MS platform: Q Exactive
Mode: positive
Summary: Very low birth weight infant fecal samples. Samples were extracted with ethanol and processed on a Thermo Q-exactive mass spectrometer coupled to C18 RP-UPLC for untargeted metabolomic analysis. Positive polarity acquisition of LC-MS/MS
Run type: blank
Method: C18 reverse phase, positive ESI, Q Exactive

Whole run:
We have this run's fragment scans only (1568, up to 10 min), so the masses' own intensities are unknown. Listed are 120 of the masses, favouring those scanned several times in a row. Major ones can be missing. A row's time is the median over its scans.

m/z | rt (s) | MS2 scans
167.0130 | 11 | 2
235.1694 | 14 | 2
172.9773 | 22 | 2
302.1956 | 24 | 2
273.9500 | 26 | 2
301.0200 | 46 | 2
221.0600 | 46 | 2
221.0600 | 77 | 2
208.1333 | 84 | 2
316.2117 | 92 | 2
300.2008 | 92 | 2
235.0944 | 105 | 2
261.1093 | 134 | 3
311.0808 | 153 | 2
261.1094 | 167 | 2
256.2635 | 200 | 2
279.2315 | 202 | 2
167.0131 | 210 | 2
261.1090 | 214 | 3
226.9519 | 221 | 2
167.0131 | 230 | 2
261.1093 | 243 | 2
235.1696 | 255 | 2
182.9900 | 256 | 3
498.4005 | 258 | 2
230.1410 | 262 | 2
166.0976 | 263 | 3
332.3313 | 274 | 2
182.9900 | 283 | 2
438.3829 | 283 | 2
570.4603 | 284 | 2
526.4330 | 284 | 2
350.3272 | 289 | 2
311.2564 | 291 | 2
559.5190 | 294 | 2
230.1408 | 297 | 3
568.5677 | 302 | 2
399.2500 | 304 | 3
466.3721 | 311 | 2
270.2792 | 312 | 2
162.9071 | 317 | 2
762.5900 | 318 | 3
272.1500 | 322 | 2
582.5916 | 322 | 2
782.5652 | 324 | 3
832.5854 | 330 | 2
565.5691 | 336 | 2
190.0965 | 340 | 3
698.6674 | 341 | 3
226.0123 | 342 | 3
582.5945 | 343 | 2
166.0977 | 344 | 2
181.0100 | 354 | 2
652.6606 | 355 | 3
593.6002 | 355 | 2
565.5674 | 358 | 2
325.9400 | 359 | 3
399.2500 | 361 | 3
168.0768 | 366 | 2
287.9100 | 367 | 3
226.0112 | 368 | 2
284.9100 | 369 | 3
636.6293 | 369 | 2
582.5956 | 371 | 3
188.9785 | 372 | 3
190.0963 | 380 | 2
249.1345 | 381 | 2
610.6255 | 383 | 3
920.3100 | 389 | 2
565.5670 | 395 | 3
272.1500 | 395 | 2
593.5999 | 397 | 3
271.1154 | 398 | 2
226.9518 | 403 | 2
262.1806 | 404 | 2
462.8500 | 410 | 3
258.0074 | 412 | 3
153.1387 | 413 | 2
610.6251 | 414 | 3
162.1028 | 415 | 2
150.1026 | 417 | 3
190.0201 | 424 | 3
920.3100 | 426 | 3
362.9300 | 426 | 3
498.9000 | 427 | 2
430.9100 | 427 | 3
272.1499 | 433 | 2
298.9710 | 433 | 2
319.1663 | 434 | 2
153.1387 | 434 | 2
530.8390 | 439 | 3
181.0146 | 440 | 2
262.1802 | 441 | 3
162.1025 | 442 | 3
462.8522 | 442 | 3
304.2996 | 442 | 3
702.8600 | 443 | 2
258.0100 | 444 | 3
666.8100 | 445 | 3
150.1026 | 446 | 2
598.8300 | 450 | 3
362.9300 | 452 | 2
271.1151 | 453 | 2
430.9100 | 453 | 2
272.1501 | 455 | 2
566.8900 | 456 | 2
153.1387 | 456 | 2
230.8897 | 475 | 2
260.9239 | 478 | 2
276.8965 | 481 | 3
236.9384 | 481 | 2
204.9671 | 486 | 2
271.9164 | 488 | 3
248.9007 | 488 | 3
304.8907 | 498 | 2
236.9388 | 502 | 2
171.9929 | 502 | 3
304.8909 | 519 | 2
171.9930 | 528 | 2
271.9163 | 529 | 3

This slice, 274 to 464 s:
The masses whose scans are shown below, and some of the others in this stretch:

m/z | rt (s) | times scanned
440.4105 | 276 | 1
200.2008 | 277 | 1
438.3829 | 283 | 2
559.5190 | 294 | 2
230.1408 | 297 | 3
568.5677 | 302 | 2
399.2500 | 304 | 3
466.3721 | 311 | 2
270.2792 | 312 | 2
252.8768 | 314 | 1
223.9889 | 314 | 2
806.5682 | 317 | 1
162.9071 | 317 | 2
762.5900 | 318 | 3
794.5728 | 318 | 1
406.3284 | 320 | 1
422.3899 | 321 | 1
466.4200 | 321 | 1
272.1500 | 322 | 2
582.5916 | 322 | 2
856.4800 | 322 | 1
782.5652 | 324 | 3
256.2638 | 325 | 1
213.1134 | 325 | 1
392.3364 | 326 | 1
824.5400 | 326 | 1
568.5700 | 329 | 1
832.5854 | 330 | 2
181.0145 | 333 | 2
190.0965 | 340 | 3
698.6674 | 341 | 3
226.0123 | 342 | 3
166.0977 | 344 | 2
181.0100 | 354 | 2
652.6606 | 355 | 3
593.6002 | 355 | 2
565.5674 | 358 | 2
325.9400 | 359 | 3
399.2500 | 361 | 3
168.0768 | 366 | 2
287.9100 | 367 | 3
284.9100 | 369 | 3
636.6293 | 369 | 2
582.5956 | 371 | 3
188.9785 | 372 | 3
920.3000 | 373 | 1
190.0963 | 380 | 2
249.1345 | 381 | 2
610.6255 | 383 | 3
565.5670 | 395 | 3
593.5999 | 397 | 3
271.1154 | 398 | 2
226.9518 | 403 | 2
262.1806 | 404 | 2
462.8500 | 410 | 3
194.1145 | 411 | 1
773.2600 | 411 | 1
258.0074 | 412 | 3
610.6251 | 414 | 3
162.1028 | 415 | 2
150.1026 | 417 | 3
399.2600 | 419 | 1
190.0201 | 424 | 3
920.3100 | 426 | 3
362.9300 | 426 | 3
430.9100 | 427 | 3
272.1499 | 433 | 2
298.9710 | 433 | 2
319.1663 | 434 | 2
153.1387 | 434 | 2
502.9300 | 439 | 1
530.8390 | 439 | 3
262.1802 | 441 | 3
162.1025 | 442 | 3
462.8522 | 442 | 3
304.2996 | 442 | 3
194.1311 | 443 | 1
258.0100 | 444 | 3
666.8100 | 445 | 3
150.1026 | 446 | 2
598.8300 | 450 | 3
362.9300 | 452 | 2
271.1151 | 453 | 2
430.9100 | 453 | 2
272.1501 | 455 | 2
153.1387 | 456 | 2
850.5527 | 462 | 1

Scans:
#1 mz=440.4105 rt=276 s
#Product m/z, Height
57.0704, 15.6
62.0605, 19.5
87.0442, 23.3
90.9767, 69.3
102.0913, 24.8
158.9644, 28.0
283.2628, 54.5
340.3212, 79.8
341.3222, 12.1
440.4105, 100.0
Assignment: Ion C27H54NO3+, likely [M+H]+ of C27H53NO3; structure open. (p = 0.81).
Possible structures for C27H53NO3 [M+H]+ (probability): CCCCCCCCCCCCCCCC(=O)OCCN1C(C)(C)CC(O)CC1(C)C (in silico), p=0.13 | not listed, p=0.87
Peak assignments: m/z 57.0704 C4H9+ | m/z 62.0605 C2H8NO+ | m/z 87.0442 C4H7O2+ | m/z 102.0913 C5H12NO+ | m/z 283.2628 C18H35O2+ | m/z 340.3212 C21H42NO2+ | m/z 440.4105 precursor

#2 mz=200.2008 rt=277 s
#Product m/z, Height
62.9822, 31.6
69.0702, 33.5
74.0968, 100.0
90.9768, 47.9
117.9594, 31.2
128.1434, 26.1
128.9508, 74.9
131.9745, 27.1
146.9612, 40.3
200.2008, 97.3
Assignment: Ion formula C12H26NO+; adduct and structure open.

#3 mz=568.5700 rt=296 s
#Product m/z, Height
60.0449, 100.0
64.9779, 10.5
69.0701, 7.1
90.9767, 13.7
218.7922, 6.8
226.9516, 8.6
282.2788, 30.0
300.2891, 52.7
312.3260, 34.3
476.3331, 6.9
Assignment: Ion formula probably C36H74NO3+. (p = 0.67).
Peak assignments: m/z 60.0449 C2H6NO+ | m/z 69.0701 C5H9+ | m/z 282.2788 C18H36NO+ | m/z 300.2891 C18H38NO2+ | m/z 312.3260 C20H42NO+

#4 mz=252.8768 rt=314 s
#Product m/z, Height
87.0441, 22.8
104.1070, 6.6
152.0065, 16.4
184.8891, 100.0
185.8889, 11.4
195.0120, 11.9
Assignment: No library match. No formula scored well.

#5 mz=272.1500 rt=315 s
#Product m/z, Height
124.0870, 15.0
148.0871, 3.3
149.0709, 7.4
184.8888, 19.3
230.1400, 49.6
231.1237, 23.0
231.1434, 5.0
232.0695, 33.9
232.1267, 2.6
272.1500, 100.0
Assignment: Ion formula probably C14H18N5O+. This ion alone may not settle the call. (p = 0.66).
Peak assignments: m/z 124.0870 C6H10N3+ | m/z 148.0871 C8H10N3+ | m/z 149.0709 C8H9N2O+ | m/z 230.1400 C12H16N5+ (C2H2O lost) | m/z 231.1237 C12H15N4O+ (C2H3N lost) | m/z 272.1500 precursor

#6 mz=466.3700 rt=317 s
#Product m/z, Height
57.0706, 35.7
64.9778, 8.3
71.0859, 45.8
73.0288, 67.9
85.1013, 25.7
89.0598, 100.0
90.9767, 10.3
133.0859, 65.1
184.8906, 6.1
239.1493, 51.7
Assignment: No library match. No formula scored well. By mass alone: 89.0598 C4H9O2+, 85.1013 C6H13+, 73.0288 C3H5O2+, 71.0859 C5H11+, 57.0706 C4H9+.

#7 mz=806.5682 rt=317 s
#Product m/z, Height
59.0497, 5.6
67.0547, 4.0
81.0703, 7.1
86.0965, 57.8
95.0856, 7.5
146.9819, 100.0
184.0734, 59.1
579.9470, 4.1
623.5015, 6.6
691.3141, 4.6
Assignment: Ion formula probably C44H82NNaO8P+. (p = 0.60). Class: Glycerophospholipids.
Peak assignments: m/z 59.0497 C3H7O+ | m/z 81.0703 C6H9+ | m/z 86.0965 C5H12N+ | m/z 95.0856 C7H11+ | m/z 146.9819 C2H5NaO4P+

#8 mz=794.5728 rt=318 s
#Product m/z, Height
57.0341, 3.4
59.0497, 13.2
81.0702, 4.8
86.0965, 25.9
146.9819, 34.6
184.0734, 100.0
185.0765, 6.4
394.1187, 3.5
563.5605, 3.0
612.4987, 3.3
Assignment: Ion formula probably C45H81NO8P+.
Peak assignments: m/z 59.0497 C3H7O+ | m/z 81.0702 C6H9+ | m/z 86.0965 C5H12N+ | m/z 184.0734 C5H15NO4P+

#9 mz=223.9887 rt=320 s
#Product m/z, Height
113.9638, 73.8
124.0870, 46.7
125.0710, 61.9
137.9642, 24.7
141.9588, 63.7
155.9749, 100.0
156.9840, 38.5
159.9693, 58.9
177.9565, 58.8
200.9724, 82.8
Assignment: Reads as inorganic or metal-containing ion. (p = 0.80)

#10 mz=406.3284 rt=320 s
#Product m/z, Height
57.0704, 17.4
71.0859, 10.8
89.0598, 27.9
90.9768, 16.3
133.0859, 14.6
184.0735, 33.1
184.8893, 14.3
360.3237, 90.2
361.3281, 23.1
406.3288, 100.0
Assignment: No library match. No formula scored well. Losses from the precursor: CH2O2 to 360.3237. By mass alone: 89.0598 C4H9O2+, 71.0859 C5H11+, 57.0704 C4H9+.

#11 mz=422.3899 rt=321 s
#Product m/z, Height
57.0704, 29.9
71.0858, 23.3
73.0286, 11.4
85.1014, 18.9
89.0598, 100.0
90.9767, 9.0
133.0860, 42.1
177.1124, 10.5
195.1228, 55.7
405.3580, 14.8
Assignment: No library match. No formula scored well. By mass alone: 89.0598 C4H9O2+, 85.1014 C6H13+, 73.0286 C3H5O2+, 71.0858 C5H11+, 57.0704 C4H9+.

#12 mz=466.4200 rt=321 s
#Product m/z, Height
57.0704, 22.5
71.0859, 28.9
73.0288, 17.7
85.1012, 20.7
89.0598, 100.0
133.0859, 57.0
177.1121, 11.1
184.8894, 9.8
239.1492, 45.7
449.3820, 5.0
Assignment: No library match. No formula scored well. By mass alone: 89.0598 C4H9O2+, 85.1012 C6H13+, 73.0288 C3H5O2+, 71.0859 C5H11+, 57.0704 C4H9+.

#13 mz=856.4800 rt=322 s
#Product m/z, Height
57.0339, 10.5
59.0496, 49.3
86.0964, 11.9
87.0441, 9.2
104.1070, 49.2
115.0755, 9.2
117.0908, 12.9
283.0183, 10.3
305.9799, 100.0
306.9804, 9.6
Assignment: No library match. No formula scored well. By mass alone: 104.1070 C5H14NO+, 87.0441 C4H7O2+, 86.0964 C5H12N+, 59.0496 C3H7O+, 57.0339 C3H5O+.

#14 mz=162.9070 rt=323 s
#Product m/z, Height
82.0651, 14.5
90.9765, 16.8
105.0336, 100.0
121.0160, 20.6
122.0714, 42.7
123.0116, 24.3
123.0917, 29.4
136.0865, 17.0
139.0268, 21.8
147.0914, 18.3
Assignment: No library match. No formula scored well.

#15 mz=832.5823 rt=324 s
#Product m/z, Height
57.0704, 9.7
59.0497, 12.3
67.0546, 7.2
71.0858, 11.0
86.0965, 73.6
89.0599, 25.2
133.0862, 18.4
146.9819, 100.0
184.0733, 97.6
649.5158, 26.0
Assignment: Ion formula probably C48H83NO8P+. (p = 0.90). Class: Glycerophospholipids. This scan alone may not settle the call.
Peak assignments: m/z 57.0704 C4H9+ | m/z 59.0497 C3H7O+ | m/z 67.0546 C5H7+ | m/z 71.0858 C5H11+ | m/z 86.0965 C5H12N+ | m/z 184.0733 C5H15NO4P+ | m/z 649.5158 C36H74O7P+

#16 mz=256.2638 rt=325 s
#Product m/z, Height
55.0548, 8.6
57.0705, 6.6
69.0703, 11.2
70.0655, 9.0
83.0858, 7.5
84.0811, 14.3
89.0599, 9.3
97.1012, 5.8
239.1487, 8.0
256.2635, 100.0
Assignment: Ion C16H34NO+, likely [M+H]+ of C16H33NO; structure open. (p = 0.70).
Peak assignments: m/z 55.0548 C4H7+ | m/z 57.0705 C4H9+ | m/z 69.0703 C5H9+ | m/z 70.0655 C4H8N+ | m/z 83.0858 C6H11+ | m/z 84.0811 C5H10N+ | m/z 97.1012 C7H13+ | m/z 256.2635 precursor

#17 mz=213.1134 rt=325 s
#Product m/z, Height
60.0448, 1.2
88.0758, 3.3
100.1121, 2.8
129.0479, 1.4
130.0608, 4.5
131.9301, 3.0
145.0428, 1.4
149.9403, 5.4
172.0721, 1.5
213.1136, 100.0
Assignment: Ion formula probably C12H13N4+. This ion alone may not settle the call.

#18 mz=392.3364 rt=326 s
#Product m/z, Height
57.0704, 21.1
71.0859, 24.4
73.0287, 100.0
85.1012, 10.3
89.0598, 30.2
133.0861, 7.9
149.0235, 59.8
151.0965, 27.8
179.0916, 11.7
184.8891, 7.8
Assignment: Ion C21H46NO5+, likely [M+NH4]+ of C21H42O5; structure open. (p = 0.74).
Possible structures for C21H42O5 [M+NH4]+ (probability): CCCCCCCCCCCCCCOCCOCCOCCOC=O (in silico), p=0.17 | not listed, p=0.83
Peak assignments: m/z 57.0704 C4H9+ | m/z 71.0859 C5H11+ | m/z 73.0287 C3H5O2+ | m/z 85.1012 C6H13+ | m/z 151.0965 C6H15O4+ | m/z 179.0916 C7H15O5+

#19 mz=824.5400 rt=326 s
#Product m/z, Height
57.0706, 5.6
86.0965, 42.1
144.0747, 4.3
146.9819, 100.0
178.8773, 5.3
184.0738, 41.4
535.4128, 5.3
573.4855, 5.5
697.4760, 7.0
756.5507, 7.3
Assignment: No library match. No formula scored well. By mass alone: 86.0965 C5H12N+, 57.0706 C4H9+.

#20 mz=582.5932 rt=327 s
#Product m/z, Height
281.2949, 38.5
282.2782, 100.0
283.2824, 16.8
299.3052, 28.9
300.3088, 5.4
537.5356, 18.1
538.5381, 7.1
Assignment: [M+NH4]+ of C36H72N2O2; a weak lead is N-[2-(hexadecanoylamino)ethyl]octadecanamide, CCCCCCCCCCCCCCCCCC(=O)NCCNC(=O)CCCCCCCCCCCCCCC or something close to it. (p = 0.50).
Peak assignments: m/z 281.2949 C18H37N2+ | m/z 282.2782 C18H36NO+ | m/z 299.3052 C18H39N2O+ | m/z 537.5356 C34H69N2O2+ (C2H7N lost)

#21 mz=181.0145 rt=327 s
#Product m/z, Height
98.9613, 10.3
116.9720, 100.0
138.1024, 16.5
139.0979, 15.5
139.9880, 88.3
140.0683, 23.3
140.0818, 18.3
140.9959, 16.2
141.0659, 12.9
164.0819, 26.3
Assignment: Reads as nickel adduct ion (NiC6H9N3+). (p = 0.54)

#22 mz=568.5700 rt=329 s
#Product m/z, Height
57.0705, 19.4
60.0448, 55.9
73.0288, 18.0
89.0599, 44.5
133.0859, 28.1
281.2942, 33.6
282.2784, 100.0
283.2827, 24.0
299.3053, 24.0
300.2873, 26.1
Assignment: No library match. No formula scored well. By mass alone: 89.0599 C4H9O2+, 73.0288 C3H5O2+, 60.0448 C2H6NO+, 57.0705 C4H9+.

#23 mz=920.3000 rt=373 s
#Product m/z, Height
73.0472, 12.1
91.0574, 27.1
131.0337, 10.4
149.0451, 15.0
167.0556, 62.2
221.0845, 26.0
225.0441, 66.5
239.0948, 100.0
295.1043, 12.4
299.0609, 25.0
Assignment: Reads as siloxane background ion. (p = 0.95)

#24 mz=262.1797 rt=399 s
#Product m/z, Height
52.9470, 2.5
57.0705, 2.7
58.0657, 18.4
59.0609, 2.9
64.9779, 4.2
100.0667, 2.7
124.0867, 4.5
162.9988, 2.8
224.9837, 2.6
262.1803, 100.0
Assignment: Ion formula probably C16H24NO2+.

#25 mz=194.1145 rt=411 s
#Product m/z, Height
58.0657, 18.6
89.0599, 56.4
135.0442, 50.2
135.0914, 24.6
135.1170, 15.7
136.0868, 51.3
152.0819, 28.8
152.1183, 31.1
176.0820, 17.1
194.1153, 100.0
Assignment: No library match. No formula scored well. By mass alone: 152.1183 C8H14N3+, 152.0819 C7H10N3O+, 136.0868 C7H10N3+, 135.1170 C10H15+, 135.0914 C8H11N2+, 89.0599 C4H9O2+, 58.0657 C3H8N+.

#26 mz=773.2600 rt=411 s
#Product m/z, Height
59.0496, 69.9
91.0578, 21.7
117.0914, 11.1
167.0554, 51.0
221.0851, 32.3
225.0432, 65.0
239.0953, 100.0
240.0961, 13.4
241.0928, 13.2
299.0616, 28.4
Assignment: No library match. No formula scored well. By mass alone: 117.0914 C6H13O2+, 59.0496 C3H7O+.

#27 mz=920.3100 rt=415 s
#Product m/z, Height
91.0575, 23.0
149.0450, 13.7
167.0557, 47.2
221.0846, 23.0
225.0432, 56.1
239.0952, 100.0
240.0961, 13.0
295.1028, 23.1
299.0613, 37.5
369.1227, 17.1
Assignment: Reads as siloxane background ion. (p = 0.95)

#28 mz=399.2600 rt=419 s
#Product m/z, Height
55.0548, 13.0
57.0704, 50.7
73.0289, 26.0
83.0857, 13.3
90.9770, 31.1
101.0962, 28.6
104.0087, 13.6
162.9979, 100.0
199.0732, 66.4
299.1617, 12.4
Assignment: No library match. No formula scored well. By mass alone: 101.0962 C6H13O+, 83.0857 C6H11+, 73.0289 C3H5O2+, 57.0704 C4H9+, 55.0548 C4H7+.

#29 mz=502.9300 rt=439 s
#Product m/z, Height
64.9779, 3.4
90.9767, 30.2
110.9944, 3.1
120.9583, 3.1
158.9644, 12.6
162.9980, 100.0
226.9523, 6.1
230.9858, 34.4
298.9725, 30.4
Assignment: Reads as inorganic or metal-containing ion. (p = 0.80)

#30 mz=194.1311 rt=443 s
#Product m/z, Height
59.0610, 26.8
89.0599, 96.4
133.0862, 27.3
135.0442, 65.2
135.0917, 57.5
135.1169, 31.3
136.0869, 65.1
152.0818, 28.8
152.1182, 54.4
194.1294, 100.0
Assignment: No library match. No formula scored well. By mass alone: 135.1169 C10H15+, 59.0610 C2H7N2+.

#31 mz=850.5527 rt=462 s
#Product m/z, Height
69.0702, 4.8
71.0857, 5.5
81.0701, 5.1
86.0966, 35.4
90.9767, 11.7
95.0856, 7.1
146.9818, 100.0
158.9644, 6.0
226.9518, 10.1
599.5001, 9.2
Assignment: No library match. No formula scored well. By mass alone: 95.0856 C7H11+, 86.0966 C5H12N+, 81.0701 C6H9+, 71.0857 C5H11+.

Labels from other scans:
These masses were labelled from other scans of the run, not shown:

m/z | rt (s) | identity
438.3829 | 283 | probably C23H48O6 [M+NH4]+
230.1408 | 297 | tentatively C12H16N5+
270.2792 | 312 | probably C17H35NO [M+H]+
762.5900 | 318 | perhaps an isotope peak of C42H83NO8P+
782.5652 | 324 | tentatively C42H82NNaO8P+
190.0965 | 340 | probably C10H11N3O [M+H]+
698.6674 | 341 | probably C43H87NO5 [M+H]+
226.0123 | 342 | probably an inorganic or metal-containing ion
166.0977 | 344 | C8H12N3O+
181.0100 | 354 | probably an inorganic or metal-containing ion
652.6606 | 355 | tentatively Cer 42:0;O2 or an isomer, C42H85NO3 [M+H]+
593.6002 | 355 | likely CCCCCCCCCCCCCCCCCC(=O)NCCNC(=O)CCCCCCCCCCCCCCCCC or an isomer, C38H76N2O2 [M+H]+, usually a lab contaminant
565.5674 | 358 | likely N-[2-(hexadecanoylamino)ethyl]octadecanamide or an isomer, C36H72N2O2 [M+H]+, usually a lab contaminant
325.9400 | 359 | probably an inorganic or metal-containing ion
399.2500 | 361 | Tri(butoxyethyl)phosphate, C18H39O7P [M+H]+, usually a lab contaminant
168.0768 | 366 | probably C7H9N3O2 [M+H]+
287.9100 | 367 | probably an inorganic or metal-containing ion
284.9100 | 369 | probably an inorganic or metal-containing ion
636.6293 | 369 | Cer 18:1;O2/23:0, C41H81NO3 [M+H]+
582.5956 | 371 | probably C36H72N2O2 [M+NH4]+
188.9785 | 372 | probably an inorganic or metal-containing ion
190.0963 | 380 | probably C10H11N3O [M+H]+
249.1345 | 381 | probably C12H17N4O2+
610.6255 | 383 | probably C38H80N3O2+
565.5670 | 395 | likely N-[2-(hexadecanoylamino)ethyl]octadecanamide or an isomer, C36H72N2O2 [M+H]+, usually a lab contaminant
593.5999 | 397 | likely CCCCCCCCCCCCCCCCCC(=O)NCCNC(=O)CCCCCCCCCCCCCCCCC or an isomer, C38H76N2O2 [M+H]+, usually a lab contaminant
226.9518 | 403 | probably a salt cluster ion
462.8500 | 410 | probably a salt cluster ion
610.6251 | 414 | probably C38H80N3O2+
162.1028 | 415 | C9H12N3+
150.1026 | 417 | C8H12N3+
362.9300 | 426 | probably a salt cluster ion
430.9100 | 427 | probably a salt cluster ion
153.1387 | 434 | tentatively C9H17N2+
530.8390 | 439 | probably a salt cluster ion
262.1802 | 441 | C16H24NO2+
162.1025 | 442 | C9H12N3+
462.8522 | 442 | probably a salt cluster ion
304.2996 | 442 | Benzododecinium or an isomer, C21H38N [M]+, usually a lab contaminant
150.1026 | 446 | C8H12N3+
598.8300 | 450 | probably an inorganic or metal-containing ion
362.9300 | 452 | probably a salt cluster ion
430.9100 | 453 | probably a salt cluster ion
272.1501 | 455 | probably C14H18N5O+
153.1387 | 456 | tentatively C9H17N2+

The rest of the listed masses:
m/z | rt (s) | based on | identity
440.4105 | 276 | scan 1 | probably C27H53NO3 [M+H]+
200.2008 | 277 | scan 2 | probably C12H26NO+
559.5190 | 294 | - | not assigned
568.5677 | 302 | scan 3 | tentatively C36H74NO3+
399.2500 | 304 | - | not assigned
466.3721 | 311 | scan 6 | not assigned
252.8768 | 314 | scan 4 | not assigned
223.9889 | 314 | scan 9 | probably an inorganic or metal-containing ion
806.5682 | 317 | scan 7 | tentatively C44H82NNaO8P+
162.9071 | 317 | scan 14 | not assigned
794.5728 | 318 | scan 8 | tentatively C45H81NO8P+
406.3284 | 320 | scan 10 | not assigned
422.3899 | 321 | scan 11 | not assigned
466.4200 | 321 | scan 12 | not assigned
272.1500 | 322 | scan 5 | tentatively C14H18N5O+
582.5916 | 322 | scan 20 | tentatively N-[2-(hexadecanoylamino)ethyl]octadecanamide or an isomer, C36H72N2O2 [M+NH4]+, usually a lab contaminant
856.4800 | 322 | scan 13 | not assigned
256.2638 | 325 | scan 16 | probably C16H33NO [M+H]+
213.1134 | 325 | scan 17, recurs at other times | tentatively C12H13N4+ (perhaps background, or a peak's tail)
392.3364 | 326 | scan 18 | probably C21H42O5 [M+NH4]+, in a PEG-type series, so probably a contaminant
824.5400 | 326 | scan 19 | not assigned
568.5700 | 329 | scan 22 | not assigned
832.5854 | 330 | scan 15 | tentatively C48H83NO8P+
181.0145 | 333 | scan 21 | probably a nickel adduct ion
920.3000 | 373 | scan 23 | probably a siloxane background ion
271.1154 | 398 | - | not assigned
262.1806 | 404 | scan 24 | tentatively C16H24NO2+
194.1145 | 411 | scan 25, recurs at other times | not assigned (perhaps background, or a peak's tail)
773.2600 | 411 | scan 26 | not assigned
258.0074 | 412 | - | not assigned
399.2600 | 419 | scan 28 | not assigned
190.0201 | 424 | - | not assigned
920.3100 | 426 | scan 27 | probably a siloxane background ion
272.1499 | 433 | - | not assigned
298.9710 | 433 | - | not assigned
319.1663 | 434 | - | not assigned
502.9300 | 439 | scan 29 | probably an inorganic or metal-containing ion
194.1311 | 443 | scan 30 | not assigned
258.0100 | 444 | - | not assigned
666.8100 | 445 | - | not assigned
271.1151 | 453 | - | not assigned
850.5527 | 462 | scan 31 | not assigned